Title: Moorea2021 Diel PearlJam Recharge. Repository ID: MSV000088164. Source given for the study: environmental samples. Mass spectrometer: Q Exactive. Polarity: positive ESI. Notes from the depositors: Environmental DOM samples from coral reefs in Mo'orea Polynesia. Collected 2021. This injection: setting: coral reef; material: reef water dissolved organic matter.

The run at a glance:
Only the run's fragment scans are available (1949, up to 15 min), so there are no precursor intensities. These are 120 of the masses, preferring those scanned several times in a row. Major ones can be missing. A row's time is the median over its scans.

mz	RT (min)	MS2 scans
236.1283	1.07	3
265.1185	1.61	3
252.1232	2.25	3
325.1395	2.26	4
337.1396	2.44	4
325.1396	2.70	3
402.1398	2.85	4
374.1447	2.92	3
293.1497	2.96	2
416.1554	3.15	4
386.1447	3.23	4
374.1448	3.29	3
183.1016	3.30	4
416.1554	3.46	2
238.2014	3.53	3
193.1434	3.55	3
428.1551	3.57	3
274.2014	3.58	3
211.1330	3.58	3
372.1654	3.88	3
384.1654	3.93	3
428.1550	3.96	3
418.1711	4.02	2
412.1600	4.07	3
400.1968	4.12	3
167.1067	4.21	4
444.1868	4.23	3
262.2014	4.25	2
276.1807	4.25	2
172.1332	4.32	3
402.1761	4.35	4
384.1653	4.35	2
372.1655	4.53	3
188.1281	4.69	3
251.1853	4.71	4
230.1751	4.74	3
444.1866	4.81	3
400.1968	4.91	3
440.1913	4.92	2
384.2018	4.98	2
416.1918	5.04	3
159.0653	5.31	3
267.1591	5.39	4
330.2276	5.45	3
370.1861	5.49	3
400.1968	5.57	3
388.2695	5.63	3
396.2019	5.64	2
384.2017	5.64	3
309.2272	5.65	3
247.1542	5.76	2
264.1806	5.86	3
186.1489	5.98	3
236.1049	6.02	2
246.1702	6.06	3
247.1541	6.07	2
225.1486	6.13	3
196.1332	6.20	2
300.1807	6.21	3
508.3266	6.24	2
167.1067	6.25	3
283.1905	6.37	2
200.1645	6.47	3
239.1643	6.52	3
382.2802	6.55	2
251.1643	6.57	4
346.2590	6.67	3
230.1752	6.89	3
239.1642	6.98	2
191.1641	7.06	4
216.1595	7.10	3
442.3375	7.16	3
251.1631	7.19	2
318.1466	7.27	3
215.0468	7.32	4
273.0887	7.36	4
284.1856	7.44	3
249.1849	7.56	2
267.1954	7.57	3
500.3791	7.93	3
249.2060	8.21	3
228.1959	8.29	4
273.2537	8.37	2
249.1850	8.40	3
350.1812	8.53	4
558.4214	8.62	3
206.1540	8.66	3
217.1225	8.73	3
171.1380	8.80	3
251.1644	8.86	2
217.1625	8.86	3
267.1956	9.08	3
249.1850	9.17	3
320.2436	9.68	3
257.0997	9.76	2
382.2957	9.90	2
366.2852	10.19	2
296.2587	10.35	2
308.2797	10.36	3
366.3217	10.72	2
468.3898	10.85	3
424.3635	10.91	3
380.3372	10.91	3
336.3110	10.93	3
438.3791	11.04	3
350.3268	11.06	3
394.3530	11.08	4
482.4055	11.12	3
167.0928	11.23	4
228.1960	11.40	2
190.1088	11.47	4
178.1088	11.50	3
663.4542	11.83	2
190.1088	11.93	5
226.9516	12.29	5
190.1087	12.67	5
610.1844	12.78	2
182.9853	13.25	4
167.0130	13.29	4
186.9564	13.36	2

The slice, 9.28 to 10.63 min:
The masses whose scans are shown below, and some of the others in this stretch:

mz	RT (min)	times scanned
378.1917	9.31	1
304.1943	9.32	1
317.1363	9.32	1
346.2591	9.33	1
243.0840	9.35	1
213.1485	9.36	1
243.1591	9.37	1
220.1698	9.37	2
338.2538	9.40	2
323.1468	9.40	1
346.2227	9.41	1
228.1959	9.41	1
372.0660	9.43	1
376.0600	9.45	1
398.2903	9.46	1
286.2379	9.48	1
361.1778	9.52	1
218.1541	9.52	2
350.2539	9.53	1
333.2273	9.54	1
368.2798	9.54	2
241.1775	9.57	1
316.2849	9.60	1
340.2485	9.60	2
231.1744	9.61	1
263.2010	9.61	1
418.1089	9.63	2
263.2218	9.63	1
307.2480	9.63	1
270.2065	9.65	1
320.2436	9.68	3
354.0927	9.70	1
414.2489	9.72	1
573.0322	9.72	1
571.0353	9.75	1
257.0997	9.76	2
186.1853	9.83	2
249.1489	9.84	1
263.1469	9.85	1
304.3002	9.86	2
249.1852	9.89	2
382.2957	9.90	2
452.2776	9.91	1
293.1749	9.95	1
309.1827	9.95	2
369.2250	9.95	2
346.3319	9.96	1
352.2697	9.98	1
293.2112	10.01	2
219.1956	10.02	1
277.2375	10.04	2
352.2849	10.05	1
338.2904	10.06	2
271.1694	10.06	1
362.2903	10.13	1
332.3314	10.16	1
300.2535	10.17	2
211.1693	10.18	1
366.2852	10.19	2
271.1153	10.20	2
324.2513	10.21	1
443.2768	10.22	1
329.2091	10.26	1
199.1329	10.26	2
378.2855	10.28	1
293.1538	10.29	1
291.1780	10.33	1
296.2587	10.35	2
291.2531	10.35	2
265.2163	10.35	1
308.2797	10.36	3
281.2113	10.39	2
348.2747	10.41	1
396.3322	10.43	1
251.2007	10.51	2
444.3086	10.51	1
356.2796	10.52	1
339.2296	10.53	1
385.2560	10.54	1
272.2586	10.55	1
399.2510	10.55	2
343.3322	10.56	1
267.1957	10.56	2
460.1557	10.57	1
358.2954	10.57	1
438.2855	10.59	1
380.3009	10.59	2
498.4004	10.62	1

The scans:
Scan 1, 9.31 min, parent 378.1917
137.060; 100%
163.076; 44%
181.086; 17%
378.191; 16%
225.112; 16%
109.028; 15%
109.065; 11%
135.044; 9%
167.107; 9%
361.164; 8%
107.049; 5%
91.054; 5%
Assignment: Tentatively Dibenzo-18-crown-6, c1ccc2c(c1)OCCOCCOc1ccccc1OCCOCCO2 (C20H24O6, [M+NH4]+).
Candidates for C20H24O6 [M+NH4]+, with the chance of each:
  Dibenzo-18-crown-6, c1ccc2c(c1)OCCOCCOc1ccccc1OCCOCCO2 (0.68)
  c1ccc2c(c1)OCCOCCOCCOc1ccccc1OCCO2 (0.07)
  something else (0.25)
Assigned peaks:
  91.054: C7H7+
  107.049: C7H7O+
  109.028: C6H5O2+
  109.065: C7H9O+
  135.044: C8H7O2+
  137.060: C8H9O2+
  163.076: C10H11O2+
  167.107: C10H15O2+
  181.086: C10H13O3+
  225.112: C12H17O4+
  378.191: precursor

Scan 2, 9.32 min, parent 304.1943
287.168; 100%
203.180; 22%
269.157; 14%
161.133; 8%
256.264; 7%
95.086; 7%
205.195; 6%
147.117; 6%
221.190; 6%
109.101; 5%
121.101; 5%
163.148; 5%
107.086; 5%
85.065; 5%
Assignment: The ion is C15H30NO3S+.
Assigned peaks:
  85.065: C5H9O+
  95.086: C7H11+
  107.086: C8H11+
  109.101: C8H13+
  121.101: C9H13+
  147.117: C11H15+
  161.133: C12H17+
  163.148: C12H19+
  203.180: C15H23+
  205.195: C15H25+
  221.190: C15H25O+
  269.157: C15H25O2S+ (loss of H2O + NH3)
  287.168: C15H27O3S+ (loss of NH3)

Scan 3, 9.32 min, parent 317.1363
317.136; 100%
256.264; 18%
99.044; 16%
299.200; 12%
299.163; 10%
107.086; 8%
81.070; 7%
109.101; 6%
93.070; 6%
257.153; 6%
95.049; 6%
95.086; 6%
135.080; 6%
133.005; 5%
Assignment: Likely formula C16H22O5 ([M+Na]+, ion C16H22NaO5+).
Assigned peaks:
  81.070: C6H9+
  93.070: C7H9+
  95.049: C6H7O+
  95.086: C7H11+
  99.044: C5H7O2+
  107.086: C8H11+
  109.101: C8H13+
  135.080: C9H11O+
  317.136: precursor

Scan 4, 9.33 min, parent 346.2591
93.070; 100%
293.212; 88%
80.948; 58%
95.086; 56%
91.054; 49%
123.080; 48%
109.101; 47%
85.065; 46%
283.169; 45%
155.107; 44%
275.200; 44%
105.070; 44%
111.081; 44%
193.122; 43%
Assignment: Ion formula probably C18H36NO5+.
Assigned peaks:
  85.065: C5H9O+
  91.054: C7H7+
  93.070: C7H9+
  95.086: C7H11+
  105.070: C8H9+
  109.101: C8H13+
  111.081: C7H11O+
  123.080: C8H11O+
  155.107: C9H15O2+

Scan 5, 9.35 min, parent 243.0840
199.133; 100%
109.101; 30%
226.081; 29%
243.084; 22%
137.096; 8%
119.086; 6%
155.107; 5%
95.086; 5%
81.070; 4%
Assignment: The ion is C15H15OS+. A better scan would help confirm this. Some main peaks are unassigned, so the spectrum may be mixed.

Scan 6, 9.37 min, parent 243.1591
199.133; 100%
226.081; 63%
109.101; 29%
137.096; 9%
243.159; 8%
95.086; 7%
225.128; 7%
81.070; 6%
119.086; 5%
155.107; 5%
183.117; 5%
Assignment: Ion formula probably C13H23O4+.
Assigned peaks:
  81.070: C6H9+
  95.086: C7H11+
  109.101: C8H13+
  119.086: C9H11+
  137.096: C9H13O+
  155.107: C9H15O2+ (loss of C4H8O2)
  199.133: C11H19O3+ (loss of C2H4O)
  243.159: precursor

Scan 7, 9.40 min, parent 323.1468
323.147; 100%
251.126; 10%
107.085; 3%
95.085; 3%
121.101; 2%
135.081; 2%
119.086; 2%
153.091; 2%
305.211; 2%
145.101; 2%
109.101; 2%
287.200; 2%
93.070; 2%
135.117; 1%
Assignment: Ion formula probably C15H24NaO6+.
Assigned peaks:
  93.070: C7H9+
  95.085: C7H11+
  107.085: C8H11+
  109.101: C8H13+
  119.086: C9H11+
  121.101: C9H13+
  135.081: C9H11O+
  135.117: C10H15+
  145.101: C11H13+
  153.091: C9H13O2+
  251.126: C12H20NaO4+ (loss of C3H4O2)
  323.147: precursor

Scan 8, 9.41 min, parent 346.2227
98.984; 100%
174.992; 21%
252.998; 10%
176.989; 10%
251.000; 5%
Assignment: The ion is C17H32NO6+. A better scan would help confirm this. Some main peaks are unassigned, so the spectrum may be mixed.

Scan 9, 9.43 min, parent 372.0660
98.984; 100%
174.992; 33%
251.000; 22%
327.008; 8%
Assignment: Not annotated.

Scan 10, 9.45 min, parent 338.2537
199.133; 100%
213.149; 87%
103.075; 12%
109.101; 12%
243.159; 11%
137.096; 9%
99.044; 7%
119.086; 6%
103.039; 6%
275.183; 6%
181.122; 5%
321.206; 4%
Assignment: Likely formula C16H32O6 ([M+NH4]+, ion C16H36NO6+). Some main peaks are unassigned, so the spectrum may be mixed.

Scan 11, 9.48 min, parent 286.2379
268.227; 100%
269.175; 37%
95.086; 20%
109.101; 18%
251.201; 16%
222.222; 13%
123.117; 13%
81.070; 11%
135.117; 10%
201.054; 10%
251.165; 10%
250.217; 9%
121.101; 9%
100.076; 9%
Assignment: Tentatively Gly-C14:0, CCCCCCCCCCCCCC(=O)NCC(=O)O or a related isomer (C16H31NO3, [M+H]+).
Assigned peaks:
  81.070: C6H9+
  95.086: C7H11+
  100.076: C5H10NO+
  109.101: C8H13+
  121.101: C9H13+
  123.117: C9H15+
  135.117: C10H15+
  222.222: C15H28N+ (loss of CH2O2 + H2O)
  250.217: C16H28NO+ (loss of 2 H2O)
  251.201: C16H27O2+ (loss of H2O + NH3)
  268.227: C16H30NO2+ (loss of H2O)

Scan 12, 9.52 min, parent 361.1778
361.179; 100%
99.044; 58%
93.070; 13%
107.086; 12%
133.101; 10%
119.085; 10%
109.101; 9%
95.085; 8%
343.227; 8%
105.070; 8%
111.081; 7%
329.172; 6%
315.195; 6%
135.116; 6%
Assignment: Ion formula probably C19H30KO4+.
Assigned peaks:
  93.070: C7H9+
  95.085: C7H11+
  99.044: C5H7O2+
  105.070: C8H9+
  107.086: C8H11+
  109.101: C8H13+
  111.081: C7H11O+
  119.085: C9H11+
  133.101: C10H13+
  135.116: C10H15+
  361.179: precursor

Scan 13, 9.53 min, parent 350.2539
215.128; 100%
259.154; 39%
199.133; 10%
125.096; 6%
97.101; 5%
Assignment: The ion is C17H36NO6+. Some main peaks are unassigned, so the spectrum may be mixed.

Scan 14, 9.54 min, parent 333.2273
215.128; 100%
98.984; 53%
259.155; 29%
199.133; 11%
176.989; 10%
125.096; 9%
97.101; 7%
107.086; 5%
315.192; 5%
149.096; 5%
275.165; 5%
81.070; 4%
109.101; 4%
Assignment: Likely formula C17H32O6 ([M+H]+, ion C17H33O6+).
Candidates for C17H32O6 [M+H]+, with the chance of each:
  9-[2-(2-butoxyethoxy)ethoxy]-9-oxononanoic acid, CCCCOCCOCCOC(=O)CCCCCCCC(=O)O (0.10)
  something else (0.90)
Assigned peaks:
  81.070: C6H9+
  97.101: C7H13+
  107.086: C8H11+
  109.101: C8H13+
  125.096: C8H13O+
  149.096: C10H13O+
  199.133: C11H19O3+
  215.128: C11H19O4+
  259.155: C13H23O5+ (loss of C4H10O)

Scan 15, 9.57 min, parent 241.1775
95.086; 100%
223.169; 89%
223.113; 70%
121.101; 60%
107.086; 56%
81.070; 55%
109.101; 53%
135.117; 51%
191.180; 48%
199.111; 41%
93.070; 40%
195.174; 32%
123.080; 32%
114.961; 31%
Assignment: The ion is C12H26NaO3+. Another ion of the same compound would help confirm this.

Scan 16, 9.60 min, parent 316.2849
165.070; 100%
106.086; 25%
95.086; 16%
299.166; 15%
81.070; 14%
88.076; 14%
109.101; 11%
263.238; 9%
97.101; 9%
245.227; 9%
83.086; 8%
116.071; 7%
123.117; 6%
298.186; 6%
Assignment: The ion is C18H38NO3+.

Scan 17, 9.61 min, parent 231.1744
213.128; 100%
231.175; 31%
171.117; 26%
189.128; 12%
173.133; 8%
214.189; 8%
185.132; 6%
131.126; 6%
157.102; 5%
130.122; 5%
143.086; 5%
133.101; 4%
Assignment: Ion formula probably C16H23O+.

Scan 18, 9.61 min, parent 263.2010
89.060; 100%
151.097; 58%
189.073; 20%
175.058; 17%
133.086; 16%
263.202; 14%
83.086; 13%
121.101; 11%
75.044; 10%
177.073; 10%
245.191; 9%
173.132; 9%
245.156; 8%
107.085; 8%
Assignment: The ion is C17H27O2+.
Assigned peaks:
  75.044: C3H7O2+
  83.086: C6H11+
  107.085: C8H11+
  121.101: C9H13+
  173.132: C13H17+ (loss of C4H10O2)
  245.191: C17H25O+ (loss of H2O)
  263.202: precursor

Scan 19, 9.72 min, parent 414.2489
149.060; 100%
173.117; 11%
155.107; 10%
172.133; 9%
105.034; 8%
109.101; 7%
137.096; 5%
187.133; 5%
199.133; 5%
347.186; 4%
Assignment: The ion is C21H36NO7+.
Assigned peaks:
  105.034: C7H5O+
  109.101: C8H13+
  137.096: C9H13O+
  149.060: C9H9O2+
  155.107: C9H15O2+
  172.133: C9H18NO2+
  173.117: C9H17O3+
  187.133: C10H19O3+
  199.133: C11H19O3+
  347.186: C20H27O5+

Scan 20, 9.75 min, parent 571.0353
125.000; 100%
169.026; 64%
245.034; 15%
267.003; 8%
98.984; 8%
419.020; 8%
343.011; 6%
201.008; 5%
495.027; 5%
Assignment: Likely formula C16H32Cl4O9P2 ([M+H]+, ion C16H33Cl4O9P2+). Class: Organic phosphoric acids and derivatives.
Candidates for C16H32Cl4O9P2 [M+H]+, with the chance of each:
  CC(Cl)COP(=O)(OCCOCCOP(=O)(OCC(C)Cl)OCC(C)Cl)OCC(C)Cl (0.22)
  CC(CCl)OP(=O)(OCCOCCOP(=O)(OC(C)CCl)OC(C)CCl)OC(C)CCl (0.19)
  O=P(OCCCCl)(OCCCCl)OCCOCCOP(=O)(OCCCCl)OCCCCl (0.04)
  something else (0.55)

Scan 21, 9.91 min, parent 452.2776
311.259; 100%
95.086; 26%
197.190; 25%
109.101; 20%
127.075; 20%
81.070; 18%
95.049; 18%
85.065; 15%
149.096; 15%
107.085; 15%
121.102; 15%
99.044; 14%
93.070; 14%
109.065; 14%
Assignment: Level 3: LPE 16:1 | C21H42NO7P | [M+H]+. Double-bond position and branching are not determined.
Assigned peaks:
  81.070: C6H9+
  85.065: C5H9O+
  93.070: C7H9+
  95.049: C6H7O+
  95.086: C7H11+
  99.044: C5H7O2+
  107.085: C8H11+
  109.065: C7H9O+
  109.101: C8H13+
  121.102: C9H13+
  127.075: C7H11O2+
  149.096: C10H13O+
  197.190: C13H25O+
  311.259: C19H35O3+

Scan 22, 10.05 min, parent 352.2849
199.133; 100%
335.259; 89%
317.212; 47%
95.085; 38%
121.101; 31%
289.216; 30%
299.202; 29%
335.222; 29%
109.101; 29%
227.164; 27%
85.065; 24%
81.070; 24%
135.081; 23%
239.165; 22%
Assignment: The ion is C21H38NO3+.
Assigned peaks:
  81.070: C6H9+
  85.065: C5H9O+
  95.085: C7H11+
  109.101: C8H13+
  121.101: C9H13+
  135.081: C9H11O+
  199.133: C11H19O3+
  227.164: C13H23O3+
  239.165: C14H23O3+
  289.216: C19H29O2+
  335.259: C21H35O3+ (loss of NH3)

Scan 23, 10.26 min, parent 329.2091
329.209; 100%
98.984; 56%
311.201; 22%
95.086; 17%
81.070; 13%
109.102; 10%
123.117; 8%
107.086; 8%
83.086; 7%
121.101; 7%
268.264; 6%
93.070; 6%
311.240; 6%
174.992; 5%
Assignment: The ion is C19H30NaO3+. Another ion of the same compound would help confirm this.
Assigned peaks:
  81.070: C6H9+
  83.086: C6H11+
  93.070: C7H9+
  95.086: C7H11+
  107.086: C8H11+
  109.102: C8H13+
  121.101: C9H13+
  123.117: C9H15+
  329.209: precursor

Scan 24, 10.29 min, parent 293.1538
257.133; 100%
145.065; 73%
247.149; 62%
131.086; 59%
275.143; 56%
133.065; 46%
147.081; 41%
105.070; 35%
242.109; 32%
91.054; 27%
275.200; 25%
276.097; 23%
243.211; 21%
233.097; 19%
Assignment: The ion is C20H21O2+.
Assigned peaks:
  91.054: C7H7+
  105.070: C8H9+
  131.086: C10H11+
  133.065: C9H9O+
  145.065: C10H9O+
  147.081: C10H11O+
  233.097: C17H13O+ (loss of C3H8O)
  242.109: C19H14+•
  247.149: C19H19+ (loss of CH2O2)
  257.133: C20H17+ (loss of 2 H2O)
  275.143: C20H19O+ (loss of H2O)

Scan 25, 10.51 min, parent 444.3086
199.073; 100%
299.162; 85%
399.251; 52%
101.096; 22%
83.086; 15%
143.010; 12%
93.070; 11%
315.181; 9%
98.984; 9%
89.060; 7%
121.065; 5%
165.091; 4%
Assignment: Likely formula C20H43O7P ([M+NH4]+, ion C20H47NO7P+).
Candidates for C20H43O7P [M+NH4]+, with the chance of each:
  CCCCCCOCCOP(=O)(OCCOCCCC)OCCOCCCC (in silico) (0.10)
  something else (0.90)
Assigned peaks:
  83.086: C6H11+
  89.060: C4H9O2+
  93.070: C7H9+
  98.984: H4O4P+
  101.096: C6H13O+
  121.065: C8H9O+
  143.010: C2H8O5P+
  165.091: C10H13O2+
  199.073: C6H16O5P+
  299.162: C12H28O6P+
  399.251: C18H40O7P+ (loss of C2H7N)

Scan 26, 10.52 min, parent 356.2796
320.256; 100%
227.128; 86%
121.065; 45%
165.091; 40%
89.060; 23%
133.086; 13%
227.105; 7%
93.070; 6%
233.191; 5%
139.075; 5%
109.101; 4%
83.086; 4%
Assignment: Likely formula C20H34O4 ([M+NH4]+, ion C20H38NO4+). Class: Benzene and substituted derivatives.
Candidates for C20H34O4 [M+NH4]+, with the chance of each:
  CC(C)(C)CC(C)(C)c1ccc(OCCOCCOCCO)cc1 (0.49)
  something else (0.51)
Assigned peaks:
  83.086: C6H11+
  93.070: C7H9+
  109.101: C8H13+
  121.065: C8H9O+
  139.075: C8H11O2+
  165.091: C10H13O2+
  227.128: C12H19O4+

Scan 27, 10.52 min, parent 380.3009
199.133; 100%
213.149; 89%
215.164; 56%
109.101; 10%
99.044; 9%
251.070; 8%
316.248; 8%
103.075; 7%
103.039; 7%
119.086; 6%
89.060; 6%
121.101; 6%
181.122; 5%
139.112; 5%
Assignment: Likely formula C19H38O6 ([M+NH4]+, ion C19H42NO6+). Some main peaks are unassigned, so the spectrum may be mixed.

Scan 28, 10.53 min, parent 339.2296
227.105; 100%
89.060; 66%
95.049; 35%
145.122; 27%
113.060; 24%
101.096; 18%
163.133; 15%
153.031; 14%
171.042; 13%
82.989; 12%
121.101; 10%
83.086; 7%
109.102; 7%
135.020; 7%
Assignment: Ion formula probably C16H36O5P+. A better scan would help confirm this.
Assigned peaks:
  82.989: H4O3P+
  83.086: C6H11+
  89.060: C4H9O2+
  95.049: C6H7O+
  101.096: C6H13O+
  109.102: C8H13+
  113.060: C6H9O2+
  121.101: C9H13+
  135.020: C4H8O3P+
  145.122: C8H17O2+
  153.031: C4H10O4P+
  171.042: C4H12O5P+
  227.105: C8H20O5P+

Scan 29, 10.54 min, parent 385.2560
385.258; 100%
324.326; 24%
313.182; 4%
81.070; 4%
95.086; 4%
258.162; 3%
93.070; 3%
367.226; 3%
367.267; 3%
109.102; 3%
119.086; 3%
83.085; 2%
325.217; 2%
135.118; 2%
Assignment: Appears at about the same time as scan 27, and together they fit one molecule, C19H38O6, as [M+NH4]+ there and [M+Na]+ here. So this ion is probably C19H38NaO6+.

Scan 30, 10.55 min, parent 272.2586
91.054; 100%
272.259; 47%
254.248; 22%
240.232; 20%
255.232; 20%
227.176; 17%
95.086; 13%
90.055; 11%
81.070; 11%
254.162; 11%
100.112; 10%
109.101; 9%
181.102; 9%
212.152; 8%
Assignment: Tentatively the lipid NAE 14:0 (C16H33NO2, [M+H]+).
Assigned peaks:
  81.070: C6H9+
  90.055: C3H8NO2+
  91.054: C7H7+
  95.086: C7H11+
  100.112: C6H14N+
  109.101: C8H13+
  240.232: C15H30NO+ (loss of CH4O)
  254.248: C16H32NO+ (loss of H2O)
  255.232: C16H31O2+ (loss of NH3)
  272.259: precursor

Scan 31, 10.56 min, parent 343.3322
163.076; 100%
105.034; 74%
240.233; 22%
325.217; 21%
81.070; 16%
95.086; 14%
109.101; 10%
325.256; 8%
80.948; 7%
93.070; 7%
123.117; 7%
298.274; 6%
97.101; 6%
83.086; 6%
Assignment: Ranked ion formulas (unconfirmed): C20H43N2O2+, score 0.52. Top candidate: [M+H]+ of C20H42N2O2. Assuming C20H43N2O2+: peaks explained: 298.274 C18H36NO2+, 240.233 C15H30NO+, 123.117 C9H15+, 109.101 C8H13+, 97.101 C7H13+, 95.086 C7H11+, 93.070 C7H9+, 83.086 C6H11+, 81.070 C6H9+.

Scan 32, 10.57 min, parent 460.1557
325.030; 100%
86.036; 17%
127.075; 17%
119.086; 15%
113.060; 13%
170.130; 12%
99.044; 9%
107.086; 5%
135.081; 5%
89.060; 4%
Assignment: Fragments with one fitting formula: 127.075 C7H11O2+, 119.086 C9H11+, 113.060 C6H9O2+, 99.044 C5H7O2+.

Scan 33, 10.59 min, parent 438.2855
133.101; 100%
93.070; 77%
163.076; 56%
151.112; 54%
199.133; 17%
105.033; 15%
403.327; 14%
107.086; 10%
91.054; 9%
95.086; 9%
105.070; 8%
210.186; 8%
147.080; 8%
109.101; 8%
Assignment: Likely formula C24H36O6 ([M+NH4]+, ion C24H40NO6+).
Assigned peaks:
  91.054: C7H7+
  93.070: C7H9+
  95.086: C7H11+
  105.033: C7H5O+
  105.070: C8H9+
  107.086: C8H11+
  109.101: C8H13+
  133.101: C10H13+
  147.080: C10H11O+
  151.112: C10H15O+
  163.076: C10H11O2+
  199.133: C11H19O3+
  210.186: C13H24NO+

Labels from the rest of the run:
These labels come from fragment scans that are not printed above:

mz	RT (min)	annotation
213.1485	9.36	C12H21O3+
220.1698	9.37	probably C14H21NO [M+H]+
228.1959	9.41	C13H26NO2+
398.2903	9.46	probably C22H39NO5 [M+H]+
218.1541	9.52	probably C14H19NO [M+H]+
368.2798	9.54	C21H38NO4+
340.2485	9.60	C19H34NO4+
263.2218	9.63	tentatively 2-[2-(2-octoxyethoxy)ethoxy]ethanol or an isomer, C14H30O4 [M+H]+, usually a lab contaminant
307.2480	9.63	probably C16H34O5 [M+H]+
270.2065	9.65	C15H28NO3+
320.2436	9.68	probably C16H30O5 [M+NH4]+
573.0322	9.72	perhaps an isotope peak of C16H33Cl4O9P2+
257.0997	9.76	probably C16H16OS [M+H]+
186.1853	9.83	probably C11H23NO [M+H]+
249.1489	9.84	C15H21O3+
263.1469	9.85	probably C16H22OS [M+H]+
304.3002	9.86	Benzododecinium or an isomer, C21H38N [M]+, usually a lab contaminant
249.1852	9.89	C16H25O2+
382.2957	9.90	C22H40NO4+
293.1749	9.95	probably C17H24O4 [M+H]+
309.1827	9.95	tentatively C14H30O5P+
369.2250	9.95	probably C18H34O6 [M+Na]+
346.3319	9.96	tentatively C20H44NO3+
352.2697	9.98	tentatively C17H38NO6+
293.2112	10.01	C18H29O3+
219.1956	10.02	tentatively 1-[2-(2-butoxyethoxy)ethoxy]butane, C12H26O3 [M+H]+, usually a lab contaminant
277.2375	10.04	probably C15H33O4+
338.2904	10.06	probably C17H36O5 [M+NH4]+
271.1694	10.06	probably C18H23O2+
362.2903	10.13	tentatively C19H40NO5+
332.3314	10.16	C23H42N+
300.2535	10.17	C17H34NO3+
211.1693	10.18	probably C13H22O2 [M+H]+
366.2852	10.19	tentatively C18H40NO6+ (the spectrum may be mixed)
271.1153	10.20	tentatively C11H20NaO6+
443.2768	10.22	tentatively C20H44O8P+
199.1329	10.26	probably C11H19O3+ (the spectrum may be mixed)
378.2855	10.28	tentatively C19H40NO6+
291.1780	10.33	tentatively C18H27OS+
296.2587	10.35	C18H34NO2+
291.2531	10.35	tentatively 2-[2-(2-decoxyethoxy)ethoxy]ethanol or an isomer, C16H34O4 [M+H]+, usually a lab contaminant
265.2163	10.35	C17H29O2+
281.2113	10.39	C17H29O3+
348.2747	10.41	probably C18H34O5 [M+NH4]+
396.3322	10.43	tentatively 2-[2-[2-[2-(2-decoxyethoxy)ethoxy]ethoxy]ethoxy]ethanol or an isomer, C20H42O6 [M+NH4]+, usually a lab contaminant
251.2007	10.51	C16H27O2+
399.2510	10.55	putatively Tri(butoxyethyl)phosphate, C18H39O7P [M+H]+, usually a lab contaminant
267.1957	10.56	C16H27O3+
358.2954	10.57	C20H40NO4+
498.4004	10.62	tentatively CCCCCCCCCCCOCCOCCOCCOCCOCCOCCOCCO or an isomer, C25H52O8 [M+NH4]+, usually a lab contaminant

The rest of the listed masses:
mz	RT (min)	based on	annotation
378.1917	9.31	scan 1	tentatively Dibenzo-18-crown-6, C20H24O6 [M+NH4]+, usually a lab contaminant
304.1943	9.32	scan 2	C15H30NO3S+
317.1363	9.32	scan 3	probably C16H22O5 [M+Na]+
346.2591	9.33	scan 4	tentatively C18H36NO5+
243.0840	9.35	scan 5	probably C15H15OS+ (the spectrum may be mixed)
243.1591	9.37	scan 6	tentatively C13H23O4+
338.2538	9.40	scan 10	probably C16H32O6 [M+NH4]+ (the spectrum may be mixed)
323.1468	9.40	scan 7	tentatively C15H24NaO6+
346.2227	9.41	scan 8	probably C17H32NO6+ (the spectrum may be mixed)
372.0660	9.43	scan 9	not assigned
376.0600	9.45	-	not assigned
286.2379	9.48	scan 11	tentatively Gly-C14:0 or an isomer, C16H31NO3 [M+H]+
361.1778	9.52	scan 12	tentatively C19H30KO4+
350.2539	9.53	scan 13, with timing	probably [M+NH4]+ of the molecule that gives 333.2273 (C17H32O6)
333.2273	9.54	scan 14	probably C17H32O6 [M+H]+
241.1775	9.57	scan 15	probably C12H26NaO3+
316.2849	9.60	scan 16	probably C18H38NO3+
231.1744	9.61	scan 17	tentatively C16H23O+
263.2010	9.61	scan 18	C17H27O2+
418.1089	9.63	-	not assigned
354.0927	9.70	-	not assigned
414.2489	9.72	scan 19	C21H36NO7+
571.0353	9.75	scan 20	probably C16H32Cl4O9P2 [M+H]+
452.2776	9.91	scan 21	LPE 16:1, C21H42NO7P [M+H]+
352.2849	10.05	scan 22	C21H38NO3+
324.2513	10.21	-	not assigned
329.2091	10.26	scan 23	probably C19H30NaO3+
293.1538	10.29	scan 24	C20H21O2+
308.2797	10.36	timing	probably [M+NH4]+ of the molecule that gives 291.2531 (tentatively 2-[2-(2-decoxyethoxy)ethoxy]ethanol or an isomer), usually a lab contaminant
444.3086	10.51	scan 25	probably C20H43O7P [M+NH4]+
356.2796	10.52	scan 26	probably C20H34O4 [M+NH4]+
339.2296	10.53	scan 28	tentatively C16H36O5P+
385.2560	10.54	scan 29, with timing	probably [M+Na]+ of the molecule that gives 380.3009 (C19H38O6)
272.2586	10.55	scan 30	tentatively NAE 14:0, C16H33NO2 [M+H]+
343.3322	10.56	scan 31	not assigned
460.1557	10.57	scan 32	not assigned
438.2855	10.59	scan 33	probably C24H36O6 [M+NH4]+
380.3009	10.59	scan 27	probably C19H38O6 [M+NH4]+ (the spectrum may be mixed)

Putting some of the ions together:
- At 9.54 min, 2 masses probably come from one molecule, C17H32O6: 333.2273 [M+H]+ and 350.2539 [M+NH4]+.
- At 10.35 min, 2 masses probably come from one molecule, tentatively 2-[2-(2-decoxyethoxy)ethoxy]ethanol or an isomer (C16H34O4), usually a lab contaminant: 291.2531 [M+H]+ and 308.2797 [M+NH4]+.
- At 10.59 min, 2 masses probably come from one molecule, C19H38O6: 380.3009 [M+NH4]+ and 385.2560 [M+Na]+.